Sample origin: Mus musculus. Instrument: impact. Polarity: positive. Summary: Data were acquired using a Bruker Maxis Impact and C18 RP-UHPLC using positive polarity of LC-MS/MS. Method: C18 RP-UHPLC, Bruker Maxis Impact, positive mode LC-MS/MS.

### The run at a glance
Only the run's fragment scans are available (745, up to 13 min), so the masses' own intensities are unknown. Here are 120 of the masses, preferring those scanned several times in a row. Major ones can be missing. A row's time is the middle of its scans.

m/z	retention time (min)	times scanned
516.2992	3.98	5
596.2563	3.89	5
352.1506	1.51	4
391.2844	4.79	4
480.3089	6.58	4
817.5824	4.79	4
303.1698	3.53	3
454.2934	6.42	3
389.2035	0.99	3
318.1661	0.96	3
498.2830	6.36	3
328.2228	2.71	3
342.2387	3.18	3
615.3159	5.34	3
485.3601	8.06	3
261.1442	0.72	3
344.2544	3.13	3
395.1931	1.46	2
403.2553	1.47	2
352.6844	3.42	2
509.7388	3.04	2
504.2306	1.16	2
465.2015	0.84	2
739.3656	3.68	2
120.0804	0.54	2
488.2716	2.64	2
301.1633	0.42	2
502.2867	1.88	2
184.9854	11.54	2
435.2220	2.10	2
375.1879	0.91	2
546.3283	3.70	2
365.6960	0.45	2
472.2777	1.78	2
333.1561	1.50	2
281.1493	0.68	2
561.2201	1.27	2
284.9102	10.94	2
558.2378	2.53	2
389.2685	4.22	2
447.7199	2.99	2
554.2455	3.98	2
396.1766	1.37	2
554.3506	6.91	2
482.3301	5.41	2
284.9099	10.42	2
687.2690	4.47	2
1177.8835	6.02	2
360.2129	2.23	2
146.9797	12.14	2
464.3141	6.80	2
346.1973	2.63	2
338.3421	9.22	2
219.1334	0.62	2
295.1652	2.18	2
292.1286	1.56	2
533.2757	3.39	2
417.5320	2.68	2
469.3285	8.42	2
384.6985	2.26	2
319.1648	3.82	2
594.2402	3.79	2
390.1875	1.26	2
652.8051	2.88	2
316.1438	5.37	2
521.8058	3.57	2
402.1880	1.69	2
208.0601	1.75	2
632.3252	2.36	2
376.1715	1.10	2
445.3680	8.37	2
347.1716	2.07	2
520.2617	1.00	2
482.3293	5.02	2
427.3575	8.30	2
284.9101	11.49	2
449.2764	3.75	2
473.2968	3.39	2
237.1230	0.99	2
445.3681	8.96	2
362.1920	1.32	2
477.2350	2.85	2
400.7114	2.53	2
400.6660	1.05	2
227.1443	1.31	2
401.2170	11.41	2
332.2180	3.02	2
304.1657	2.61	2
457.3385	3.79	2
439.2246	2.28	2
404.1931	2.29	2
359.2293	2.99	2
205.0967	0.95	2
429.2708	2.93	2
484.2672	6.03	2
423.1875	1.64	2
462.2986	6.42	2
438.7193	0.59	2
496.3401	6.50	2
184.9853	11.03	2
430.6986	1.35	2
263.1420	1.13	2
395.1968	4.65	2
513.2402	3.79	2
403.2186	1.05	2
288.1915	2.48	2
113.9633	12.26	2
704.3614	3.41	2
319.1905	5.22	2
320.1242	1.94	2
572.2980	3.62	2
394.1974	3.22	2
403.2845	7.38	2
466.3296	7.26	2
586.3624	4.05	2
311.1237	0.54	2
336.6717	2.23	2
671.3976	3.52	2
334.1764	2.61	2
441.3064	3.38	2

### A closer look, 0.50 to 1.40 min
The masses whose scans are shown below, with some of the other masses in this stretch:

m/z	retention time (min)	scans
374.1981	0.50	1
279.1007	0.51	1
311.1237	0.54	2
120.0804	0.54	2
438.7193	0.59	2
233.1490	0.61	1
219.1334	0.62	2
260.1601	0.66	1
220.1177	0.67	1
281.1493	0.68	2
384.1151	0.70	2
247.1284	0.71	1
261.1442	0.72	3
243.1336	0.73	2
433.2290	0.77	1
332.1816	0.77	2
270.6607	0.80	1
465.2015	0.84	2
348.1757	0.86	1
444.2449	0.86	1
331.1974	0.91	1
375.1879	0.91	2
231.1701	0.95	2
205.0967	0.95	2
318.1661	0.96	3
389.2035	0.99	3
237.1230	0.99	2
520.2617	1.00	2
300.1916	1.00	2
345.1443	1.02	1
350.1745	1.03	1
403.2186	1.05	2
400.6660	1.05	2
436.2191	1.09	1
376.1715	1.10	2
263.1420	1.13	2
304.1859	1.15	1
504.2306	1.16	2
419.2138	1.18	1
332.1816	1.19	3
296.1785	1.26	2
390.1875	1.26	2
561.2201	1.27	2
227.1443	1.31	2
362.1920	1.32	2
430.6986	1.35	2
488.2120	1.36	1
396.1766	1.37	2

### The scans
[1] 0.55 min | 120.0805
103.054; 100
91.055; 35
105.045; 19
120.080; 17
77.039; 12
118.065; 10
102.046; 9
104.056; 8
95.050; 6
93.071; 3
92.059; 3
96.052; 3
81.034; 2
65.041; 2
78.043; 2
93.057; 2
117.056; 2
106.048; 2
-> The ion is C8H10N+. May be an in-source fragment. Estimated probability 1.00.
Assigned peaks: 77.039: C6H5+ (C2H5N lost); 91.055: C7H7+ (CH3N lost); 103.054: C8H7+ (NH3 lost)

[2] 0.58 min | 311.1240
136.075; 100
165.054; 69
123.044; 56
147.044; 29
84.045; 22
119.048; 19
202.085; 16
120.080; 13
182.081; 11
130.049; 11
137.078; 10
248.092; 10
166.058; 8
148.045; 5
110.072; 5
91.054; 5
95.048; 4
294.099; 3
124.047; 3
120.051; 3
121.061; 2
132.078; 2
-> Glutamyltyrosine, C14H18N2O6, [M+H]+, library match (level 2). SMILES NC(CCC(=O)NC(Cc1ccc(O)cc1)C(=O)O)C(=O)O. Belongs to Carboxylic acids and derivatives.
Assigned peaks: 84.045: C4H6NO+; 91.054: C7H7+ benzyl/tropylium; 95.048: C6H7O+ (*c1ccc(O)cc1); 119.048: C8H7O+; 123.044: C7H7O2+; 130.049: C5H8NO3+ (*C(=O)CCC(N)C(=O)O); 136.075: C8H10NO+ tyrosine immonium; 147.044: C9H7O2+; 165.054: C9H9O3+ (*C(Cc1ccc(O)cc1)C(=O)O); 182.081: C9H12NO3+ (*NC(Cc1ccc(O)cc1)C(=O)O); 202.085: C12H12NO2+; 248.092: C13H14NO4+ (CH5NO2 lost)

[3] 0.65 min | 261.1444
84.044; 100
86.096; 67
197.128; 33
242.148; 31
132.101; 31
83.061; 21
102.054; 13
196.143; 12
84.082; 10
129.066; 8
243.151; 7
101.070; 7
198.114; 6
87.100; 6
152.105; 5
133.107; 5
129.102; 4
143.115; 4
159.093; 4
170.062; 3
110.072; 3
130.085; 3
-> Likely formula C11H20N2O5 ([M+H]+, ion C11H21N2O5+). Estimated probability 0.95. Class: Carboxylic acids and derivatives.
Structure candidates for C11H20N2O5 [M+H]+, most likely first: 0.43 glutamylisoleucine, CCC(C)C(NC(=O)C(N)CCC(=O)O)C(=O)O; 0.03 Glu-Leu, CC(C)CC(NC(=O)C(N)CCC(=O)O)C(=O)O; 0.03 gamma-Glu-Ile, CCC(C)C(NC(=O)CCC(N)C(=O)O)C(=O)O; 0.51 none of these
Assigned peaks: 83.061: C4H7N2+; 84.044: C4H6NO+; 86.096: C5H12N+; 101.070: C4H9N2O+; 102.054: C4H8NO2+; 129.066: C5H9N2O2+; 129.102: C6H13N2O+; 132.101: C6H14NO2+; 197.128: C10H17N2O2+ (CH2O2 + H2O lost)

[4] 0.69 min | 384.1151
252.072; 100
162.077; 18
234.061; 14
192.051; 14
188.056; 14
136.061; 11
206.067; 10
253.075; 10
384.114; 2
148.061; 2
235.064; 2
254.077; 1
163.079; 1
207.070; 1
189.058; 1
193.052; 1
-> [M+H]+, C14H17N5O8, O=C(O)CC(Nc1ncnc2c1ncn2C1OC(CO)C(O)C1O)C(=O)O, S-N6-succinyladenosine [level 2]. (Nucleosides, nucleotides, and analogues > Purine nucleosides).
Assigned peaks: 148.061: C6H6N5+; 162.077: C7H8N5+; 188.056: C8H6N5O+; 192.051: C7H6N5O2+; 206.067: C8H8N5O2+; 234.061: C9H8N5O3+; 252.072: C9H10N5O4+ (*n1cnc2c(NC(CC(=O)O)C(=O)O)ncnc21); 384.114: C14H18N5O8+ (precursor)

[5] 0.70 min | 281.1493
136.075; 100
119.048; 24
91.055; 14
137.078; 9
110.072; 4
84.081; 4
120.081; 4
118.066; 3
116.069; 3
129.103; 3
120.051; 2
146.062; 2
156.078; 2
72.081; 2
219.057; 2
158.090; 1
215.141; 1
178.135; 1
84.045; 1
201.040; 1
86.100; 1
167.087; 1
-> Tyrosyl-Valine, CC(C)C(NC(=O)C(N)Cc1ccc(O)cc1)C(=O)O or a close isomer (C14H20N2O4, [M+H]+). Estimated probability 0.96. Class: Carboxylic acids and derivatives.
Assigned peaks: 119.048: C8H7O+; 136.075: C8H10NO+

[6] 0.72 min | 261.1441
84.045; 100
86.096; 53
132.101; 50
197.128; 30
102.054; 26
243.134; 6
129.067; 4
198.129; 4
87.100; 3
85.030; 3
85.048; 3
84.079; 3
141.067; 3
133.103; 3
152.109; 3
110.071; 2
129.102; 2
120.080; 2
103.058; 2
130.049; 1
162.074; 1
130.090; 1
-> Likely formula C11H20N2O5 ([M+H]+, ion C11H21N2O5+). Estimated probability 1.00. Class: Carboxylic acids and derivatives.
Structure candidates for C11H20N2O5 [M+H]+, most likely first: 0.50 Glu-Leu, CC(C)CC(NC(=O)C(N)CCC(=O)O)C(=O)O; 0.04 glutamylisoleucine, CCC(C)C(NC(=O)C(N)CCC(=O)O)C(=O)O; 0.46 none of these
Assigned peaks: 84.045: C4H6NO+; 86.096: C5H12N+; 102.054: C4H8NO2+; 132.101: C6H14NO2+; 197.128: C10H17N2O2+ (CH2O2 + H2O lost); 243.134: C11H19N2O4+ (H2O lost)

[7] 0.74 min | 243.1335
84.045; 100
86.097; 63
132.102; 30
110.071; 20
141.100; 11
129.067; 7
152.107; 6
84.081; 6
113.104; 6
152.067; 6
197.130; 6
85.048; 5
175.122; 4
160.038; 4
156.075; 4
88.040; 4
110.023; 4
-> Comes out with scan 3, and the two masses fit one molecule, C11H20N2O5, as [M+H]+ there and [M+H-H2O]+ here. That would make the ion C11H19N2O4+.
Assigned peaks: 84.045: C4H6NO+; 84.081: C5H10N+; 86.097: C5H12N+; 132.102: C6H14NO2+; 152.107: C9H14NO+ (C2H5NO3 lost)

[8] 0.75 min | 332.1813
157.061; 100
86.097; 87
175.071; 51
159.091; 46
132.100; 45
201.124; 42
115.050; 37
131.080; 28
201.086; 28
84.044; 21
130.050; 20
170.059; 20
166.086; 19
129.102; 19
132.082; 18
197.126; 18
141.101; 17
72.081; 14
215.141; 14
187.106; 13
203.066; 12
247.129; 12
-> Likely formula C14H25N3O6 ([M+H]+, ion C14H26N3O6+). Estimated probability 0.94.
Assigned peaks: 72.081: C4H10N+; 84.044: C4H6NO+; 86.097: C5H12N+; 115.050: C4H7N2O2+; 129.102: C6H13N2O+; 130.050: C5H8NO3+; 141.101: C7H13N2O+; 157.061: C6H9N2O3+; 159.091: C10H11N2+; 166.086: C9H12NO2+; 175.071: C6H11N2O4+; 201.086: C8H13N2O4+; 201.124: C9H17N2O3+; 203.066: C7H11N2O5+; 215.141: C13H17N3+•

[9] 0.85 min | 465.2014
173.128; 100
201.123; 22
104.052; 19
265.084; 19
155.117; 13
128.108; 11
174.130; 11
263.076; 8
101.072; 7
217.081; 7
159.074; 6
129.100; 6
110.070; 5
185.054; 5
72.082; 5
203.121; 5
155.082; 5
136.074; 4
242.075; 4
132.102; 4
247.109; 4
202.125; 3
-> Likely formula C18H32N4O8S ([M+H]+, ion C18H33N4O8S+). Estimated probability 0.97. Class: Carboxylic acids and derivatives.
Structure candidates for C18H32N4O8S [M+H]+, most likely first: 0.19 CSCCC(NC(=O)C(NC(=O)C(N)C(C)O)C(C)C)C(=O)NC(CC(=O)O)C(=O)O (in silico); 0.81 none of these
Assigned peaks: 101.072: C4H9N2O+; 104.052: C4H10NS+; 110.070: C5H8N3+; 155.117: C8H15N2O+; 173.128: C8H17N2O2+; 185.054: C7H9N2O4+; 201.123: C9H17N2O3+; 203.121: C9H19N2OS+; 217.081: C8H13N2O5+; 242.075: C13H12N3S+; 263.076: C10H15O8+; 265.084: C9H17N2O5S+

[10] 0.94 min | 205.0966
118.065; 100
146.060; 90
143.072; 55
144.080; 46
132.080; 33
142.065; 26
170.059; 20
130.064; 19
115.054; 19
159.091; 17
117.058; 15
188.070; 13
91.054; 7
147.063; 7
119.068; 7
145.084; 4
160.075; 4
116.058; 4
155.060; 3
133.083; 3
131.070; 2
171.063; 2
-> [M+H]+ of Tryptophan (C11H12N2O2); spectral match. NC(Cc1c[nH]c2ccccc12)C(=O)O Stereochemistry is not determined. Class: Organoheterocyclic compounds > Indoles and derivatives.
Assigned peaks: 91.054: C7H7+; 115.054: C9H7+ (C2H6N2O2 lost); 118.065: C8H8N+ (*c1c[nH]c2ccccc12); 130.064: C9H8N+ indolylmethyl (quinolinium); 132.080: C9H10N+ (*Cc1c[nH]c2ccccc12); 142.065: C10H8N+ (CH5NO2 lost); 143.072: C10H9N+•; 144.080: C10H10N+ (CH3NO2 lost); 146.060: C9H8NO+ (C2H5NO lost); 159.091: C10H11N2+ tryptophan immonium; 170.059: C11H8NO+ (H2O + NH3 lost); 188.070: C11H10NO2+ (NH3 lost)

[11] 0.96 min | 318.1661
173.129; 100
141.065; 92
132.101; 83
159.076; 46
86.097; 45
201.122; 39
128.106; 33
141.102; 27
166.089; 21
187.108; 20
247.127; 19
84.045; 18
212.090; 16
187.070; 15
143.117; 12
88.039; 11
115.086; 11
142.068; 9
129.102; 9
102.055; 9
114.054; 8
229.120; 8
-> Likely formula C13H23N3O6 ([M+H]+, ion C13H24N3O6+). Estimated probability 0.97.
Assigned peaks: 84.045: C4H6NO+; 86.097: C5H12N+; 88.039: C3H6NO2+; 102.055: C4H8NO2+; 115.086: C5H11N2O+; 128.106: C7H14NO+; 129.102: C6H13N2O+; 132.101: C6H14NO2+; 141.065: C6H9N2O2+; 141.102: C7H13N2O+; 143.117: C7H15N2O+; 159.076: C6H11N2O3+; 173.129: C8H17N2O2+; 187.070: C7H11N2O4+; 187.108: C8H15N2O3+; 201.122: C9H17N2O3+; 212.090: C10H14NO4+

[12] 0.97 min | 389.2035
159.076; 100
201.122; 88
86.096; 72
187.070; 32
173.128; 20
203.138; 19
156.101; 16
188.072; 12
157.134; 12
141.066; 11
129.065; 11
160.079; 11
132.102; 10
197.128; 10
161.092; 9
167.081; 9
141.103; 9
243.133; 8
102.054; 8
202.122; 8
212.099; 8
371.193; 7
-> Likely formula C16H28N4O7 ([M+H]+, ion C16H29N4O7+). Estimated probability 0.96.
Assigned peaks: 86.096: C5H12N+; 102.054: C4H8NO2+; 129.065: C5H9N2O2+; 132.102: C6H14NO2+; 141.066: C6H9N2O2+; 156.101: C8H14NO2+; 157.134: C8H17N2O+; 159.076: C6H11N2O3+; 161.092: C6H13N2O3+; 167.081: C8H11N2O2+; 173.128: C8H17N2O2+; 187.070: C7H11N2O4+; 197.128: C10H17N2O2+; 201.122: C9H17N2O3+; 202.122: C13H16NO+; 203.138: C9H19N2O3+; 243.133: C11H19N2O4+

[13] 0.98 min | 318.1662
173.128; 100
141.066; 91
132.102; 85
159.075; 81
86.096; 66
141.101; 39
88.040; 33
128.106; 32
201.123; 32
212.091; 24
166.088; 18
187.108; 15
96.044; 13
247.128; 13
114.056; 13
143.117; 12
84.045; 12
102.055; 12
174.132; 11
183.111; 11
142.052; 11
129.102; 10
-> Likely formula C13H23N3O6 ([M+H]+, ion C13H24N3O6+). Estimated probability 0.95.
Assigned peaks: 84.045: C4H6NO+; 86.096: C5H12N+; 88.040: C3H6NO2+; 96.044: C5H6NO+; 102.055: C4H8NO2+; 129.102: C6H13N2O+; 132.102: C6H14NO2+; 141.066: C6H9N2O2+; 141.101: C7H13N2O+; 142.052: C9H6N2+•; 143.117: C7H15N2O+; 173.128: C8H17N2O2+; 187.108: C8H15N2O3+; 201.123: C9H17N2O3+; 212.091: C10H14NO4+; 247.128: C10H19N2O5+ (C3H5NO lost)

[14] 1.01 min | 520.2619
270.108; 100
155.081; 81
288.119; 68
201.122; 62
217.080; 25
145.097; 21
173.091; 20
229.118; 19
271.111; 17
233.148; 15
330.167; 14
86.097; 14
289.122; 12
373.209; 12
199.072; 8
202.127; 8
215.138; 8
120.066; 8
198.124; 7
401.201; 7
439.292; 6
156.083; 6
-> Likely formula C21H37N5O10 ([M+H]+, ion C21H38N5O10+). Estimated probability 0.99.
Assigned peaks: 86.097: C5H12N+; 145.097: C6H13N2O2+; 155.081: C7H11N2O2+; 173.091: C7H13N2O3+; 201.122: C9H17N2O3+; 215.138: C10H19N2O3+; 217.080: C6H11N5O4+•; 229.118: C10H17N2O4+; 233.148: C10H21N2O4+; 270.108: C11H16N3O5+; 288.119: C11H18N3O6+; 330.167: C16H26O7+•; 401.201: C17H29N4O7+

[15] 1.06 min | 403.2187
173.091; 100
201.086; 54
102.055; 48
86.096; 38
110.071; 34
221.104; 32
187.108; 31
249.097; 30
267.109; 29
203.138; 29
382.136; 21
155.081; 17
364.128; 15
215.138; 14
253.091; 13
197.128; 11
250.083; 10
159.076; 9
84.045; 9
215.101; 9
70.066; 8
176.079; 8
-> Likely formula C17H30N4O7 ([M+H]+, ion C17H31N4O7+). Estimated probability 0.96. Class: Polypeptides.
Assigned peaks: 70.066: C4H8N+; 84.045: C4H6NO+; 86.096: C5H12N+; 102.055: C4H8NO2+; 110.071: C5H8N3+; 155.081: C7H11N2O2+; 159.076: C6H11N2O3+; 173.091: C7H13N2O3+; 187.108: C8H15N2O3+; 197.128: C10H17N2O2+; 201.086: C8H13N2O4+; 203.138: C9H19N2O3+; 215.101: C9H15N2O4+; 215.138: C10H19N2O3+; 221.104: C10H13N4O2+; 249.097: C10H17O7+; 267.109: C13H17NO5+•

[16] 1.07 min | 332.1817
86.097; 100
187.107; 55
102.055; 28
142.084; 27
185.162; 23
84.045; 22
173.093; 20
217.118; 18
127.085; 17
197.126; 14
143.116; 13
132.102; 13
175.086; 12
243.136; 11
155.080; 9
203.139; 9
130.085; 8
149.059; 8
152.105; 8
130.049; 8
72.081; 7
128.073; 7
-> Likely formula C14H25N3O6 ([M+H]+, ion C14H26N3O6+). Estimated probability 0.95.
Structure candidates for C14H25N3O6 [M+H]+, most likely first: 0.08 Glu-Ala-Ile, CCC(C)C(NC(=O)C(C)NC(=O)C(N)CCC(=O)O)C(=O)O; 0.03 Glu-Ala-Leu, CC(C)CC(NC(=O)C(C)NC(=O)C(N)CCC(=O)O)C(=O)O; 0.89 none of these
Assigned peaks: 72.081: C4H10N+; 84.045: C4H6NO+; 86.097: C5H12N+; 102.055: C4H8NO2+; 127.085: C6H11N2O+; 130.049: C5H8NO3+; 132.102: C6H14NO2+; 149.059: C9H9O2+; 175.086: C10H11N2O+; 187.107: C8H15N2O3+; 203.139: C9H19N2O3+; 217.118: C9H17N2O4+; 243.136: C14H17N3O+•

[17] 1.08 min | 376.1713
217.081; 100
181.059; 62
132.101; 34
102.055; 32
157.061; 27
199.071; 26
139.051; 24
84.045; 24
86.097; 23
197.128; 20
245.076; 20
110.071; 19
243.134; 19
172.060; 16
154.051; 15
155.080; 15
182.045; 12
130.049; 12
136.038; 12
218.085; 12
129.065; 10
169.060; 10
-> Likely formula C15H25N3O8 ([M+H]+, ion C15H26N3O8+). Estimated probability 0.95. Class: Polypeptides.
Structure candidates for C15H25N3O8 [M+H]+, most likely first: 0.10 Asp-Glu-Leu, CC(C)CC(NC(=O)C(CCC(=O)O)NC(=O)C(N)CC(=O)O)C(=O)O; 0.07 Asp-Glu-Ile, CCC(C)C(NC(=O)C(CCC(=O)O)NC(=O)C(N)CC(=O)O)C(=O)O; 0.04 Glu-Asp-Ile, CCC(C)C(NC(=O)C(CC(=O)O)NC(=O)C(N)CCC(=O)O)C(=O)O; 0.79 none of these
Assigned peaks: 84.045: C4H6NO+; 86.097: C5H12N+; 102.055: C4H8NO2+; 110.071: C5H8N3+; 129.065: C5H9N2O2+; 130.049: C5H8NO3+; 132.101: C6H14NO2+; 136.038: C7H6NO2+; 157.061: C6H9N2O3+; 169.060: C7H9N2O3+; 172.060: C7H10NO4+; 181.059: C8H9N2O3+; 182.045: C8H8NO4+; 197.128: C10H17N2O2+; 199.071: C8H11N2O4+; 217.081: C8H13N2O5+; 243.134: C11H19N2O4+; 245.076: C9H13N2O6+

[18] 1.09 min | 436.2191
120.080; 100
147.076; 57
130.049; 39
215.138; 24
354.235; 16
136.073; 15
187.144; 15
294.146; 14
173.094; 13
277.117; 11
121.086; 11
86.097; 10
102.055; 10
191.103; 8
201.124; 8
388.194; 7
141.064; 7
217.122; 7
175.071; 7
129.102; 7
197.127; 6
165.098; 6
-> Low-mass fragments fit 147.076 C5H11N2O3+, 130.049 C5H8NO3+, 129.102 C6H13N2O+, 102.055 C4H8NO2+. No formula scored well. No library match.

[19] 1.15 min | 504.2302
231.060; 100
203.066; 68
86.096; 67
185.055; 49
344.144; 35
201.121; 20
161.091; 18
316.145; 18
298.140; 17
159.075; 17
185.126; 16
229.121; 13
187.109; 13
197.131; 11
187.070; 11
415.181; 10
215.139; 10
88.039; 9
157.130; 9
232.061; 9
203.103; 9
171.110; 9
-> Likely formula C20H33N5O10 ([M+H]+, ion C20H34N5O10+). Estimated probability 0.96. Class: Polypeptides.
Structure candidates for C20H33N5O10 [M+H]+, most likely first: 0.19 CC(C)CC(NC(=O)C(CC(=O)O)NC(=O)C(N)CC(=O)O)C(=O)NC(C)C(=O)NC(C)C(=O)O (in silico); 0.81 none of these
Assigned peaks: 86.096: C5H12N+; 88.039: C3H6NO2+; 161.091: C6H13N2O3+; 185.055: C7H9N2O4+; 187.070: C5H9N5O3+•; 187.109: C11H13N3+•; 203.066: C7H11N2O5+; 203.103: C8H15N2O4+; 215.139: C10H19N2O3+; 229.121: C15H17O2+; 231.060: C8H11N2O6+; 298.140: C13H20N3O5+; 316.145: C8H22N5O8+; 344.144: C14H22N3O7+; 415.181: C17H27N4O8+ (C3H7NO2 lost)

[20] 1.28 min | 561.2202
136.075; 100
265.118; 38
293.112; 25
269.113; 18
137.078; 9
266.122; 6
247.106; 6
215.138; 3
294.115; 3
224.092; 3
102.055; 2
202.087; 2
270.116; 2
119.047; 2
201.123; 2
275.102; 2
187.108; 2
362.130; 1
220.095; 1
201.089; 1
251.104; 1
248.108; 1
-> The ion is C26H33N4O10+. Estimated probability 0.97. Class: Polypeptides.
Assigned peaks: 136.075: C8H10NO+; 265.118: C13H17N2O4+; 269.113: C12H17N2O5+; 293.112: C14H17N2O5+

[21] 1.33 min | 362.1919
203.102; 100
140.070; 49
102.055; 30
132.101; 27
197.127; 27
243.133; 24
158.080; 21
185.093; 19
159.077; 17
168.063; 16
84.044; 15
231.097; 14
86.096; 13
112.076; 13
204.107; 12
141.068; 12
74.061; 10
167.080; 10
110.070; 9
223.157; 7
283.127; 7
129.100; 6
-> Likely formula C15H27N3O7 ([M+H]+, ion C15H28N3O7+). Estimated probability 0.96.
Structure candidates for C15H27N3O7 [M+H]+, most likely first: 0.16 Thr-Glu-Leu, CC(C)CC(NC(=O)C(CCC(=O)O)NC(=O)C(N)C(C)O)C(=O)O; 0.14 Thr-Glu-Ile, CCC(C)C(NC(=O)C(CCC(=O)O)NC(=O)C(N)C(C)O)C(=O)O; 0.70 none of these
Assigned peaks: 74.061: C3H8NO+; 84.044: C4H6NO+; 86.096: C5H12N+; 102.055: C4H8NO2+; 110.070: C5H8N3+; 112.076: C6H10NO+; 132.101: C6H14NO2+; 140.070: C7H10NO2+; 158.080: C7H12NO3+; 167.080: C8H11N2O2+; 197.127: C10H17N2O2+; 203.102: C8H15N2O4+; 231.097: C9H15N2O5+; 243.133: C11H19N2O4+; 283.127: C13H19N2O5+

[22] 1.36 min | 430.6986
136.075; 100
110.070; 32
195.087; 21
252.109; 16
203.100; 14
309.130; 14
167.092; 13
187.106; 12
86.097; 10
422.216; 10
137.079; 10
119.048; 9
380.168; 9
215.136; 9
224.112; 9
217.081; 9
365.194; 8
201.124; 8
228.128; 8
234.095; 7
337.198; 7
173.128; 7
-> Low-mass fragments fit 136.075 C8H10NO+. No formula scored well. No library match.

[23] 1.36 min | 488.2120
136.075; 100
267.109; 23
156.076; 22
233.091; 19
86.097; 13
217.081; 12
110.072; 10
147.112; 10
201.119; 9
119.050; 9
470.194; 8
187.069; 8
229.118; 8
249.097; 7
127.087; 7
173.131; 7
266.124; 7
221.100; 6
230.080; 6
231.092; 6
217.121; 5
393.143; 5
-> Low-mass fragments fit 127.087 C6H11N2O+. No formula scored well. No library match.

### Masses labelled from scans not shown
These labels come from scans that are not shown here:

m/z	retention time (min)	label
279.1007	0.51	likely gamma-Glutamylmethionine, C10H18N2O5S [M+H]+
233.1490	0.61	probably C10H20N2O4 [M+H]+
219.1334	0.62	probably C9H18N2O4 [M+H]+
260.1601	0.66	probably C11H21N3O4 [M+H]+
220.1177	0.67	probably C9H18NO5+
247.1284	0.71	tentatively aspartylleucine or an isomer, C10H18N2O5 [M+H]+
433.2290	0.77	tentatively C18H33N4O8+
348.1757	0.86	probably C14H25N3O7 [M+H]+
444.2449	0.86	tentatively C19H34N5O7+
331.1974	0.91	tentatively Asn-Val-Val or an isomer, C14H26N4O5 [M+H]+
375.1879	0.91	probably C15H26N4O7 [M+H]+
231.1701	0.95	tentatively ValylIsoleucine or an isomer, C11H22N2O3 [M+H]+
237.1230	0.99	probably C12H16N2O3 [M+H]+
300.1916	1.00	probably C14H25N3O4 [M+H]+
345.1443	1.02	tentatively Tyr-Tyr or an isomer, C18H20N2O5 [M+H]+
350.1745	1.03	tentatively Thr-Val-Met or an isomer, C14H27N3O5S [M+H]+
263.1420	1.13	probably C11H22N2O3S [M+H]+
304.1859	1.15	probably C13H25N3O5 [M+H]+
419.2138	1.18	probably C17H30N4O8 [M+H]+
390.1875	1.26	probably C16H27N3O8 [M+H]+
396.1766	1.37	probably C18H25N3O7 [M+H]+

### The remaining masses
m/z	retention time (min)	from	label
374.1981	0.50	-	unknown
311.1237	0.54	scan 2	putatively Glutamyltyrosine, C14H18N2O6 [M+H]+
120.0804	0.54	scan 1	C8H10N+
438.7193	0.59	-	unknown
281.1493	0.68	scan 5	Tyrosyl-Valine or an isomer, C14H20N2O4 [M+H]+
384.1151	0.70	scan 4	putatively S-N6-succinyladenosine, C14H17N5O8 [M+H]+
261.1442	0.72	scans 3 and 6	probably C11H20N2O5 [M+H]+
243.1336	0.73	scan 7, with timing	probably [M+H-H2O]+ of the molecule that gives 261.1442 (C11H20N2O5)
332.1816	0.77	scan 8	probably C14H25N3O6 [M+H]+
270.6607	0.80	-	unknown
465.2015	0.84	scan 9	probably C18H32N4O8S [M+H]+
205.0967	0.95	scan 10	putatively Tryptophan, C11H12N2O2 [M+H]+
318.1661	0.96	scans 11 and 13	probably C13H23N3O6 [M+H]+
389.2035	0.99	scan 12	probably C16H28N4O7 [M+H]+
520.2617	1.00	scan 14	probably C21H37N5O10 [M+H]+
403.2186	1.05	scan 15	probably C17H30N4O7 [M+H]+
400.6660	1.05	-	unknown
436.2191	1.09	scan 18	unknown
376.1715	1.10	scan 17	probably C15H25N3O8 [M+H]+
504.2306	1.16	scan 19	probably C20H33N5O10 [M+H]+
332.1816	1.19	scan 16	probably C14H25N3O6 [M+H]+
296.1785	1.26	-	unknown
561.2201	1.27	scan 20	C26H33N4O10+
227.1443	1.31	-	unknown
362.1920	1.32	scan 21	probably C15H27N3O7 [M+H]+
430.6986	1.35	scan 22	unknown
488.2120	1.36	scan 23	unknown

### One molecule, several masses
- At 0.72 min, 2 masses probably come from one molecule, C11H20N2O5: 261.1442 [M+H]+ and 243.1336 [M+H-H2O]+.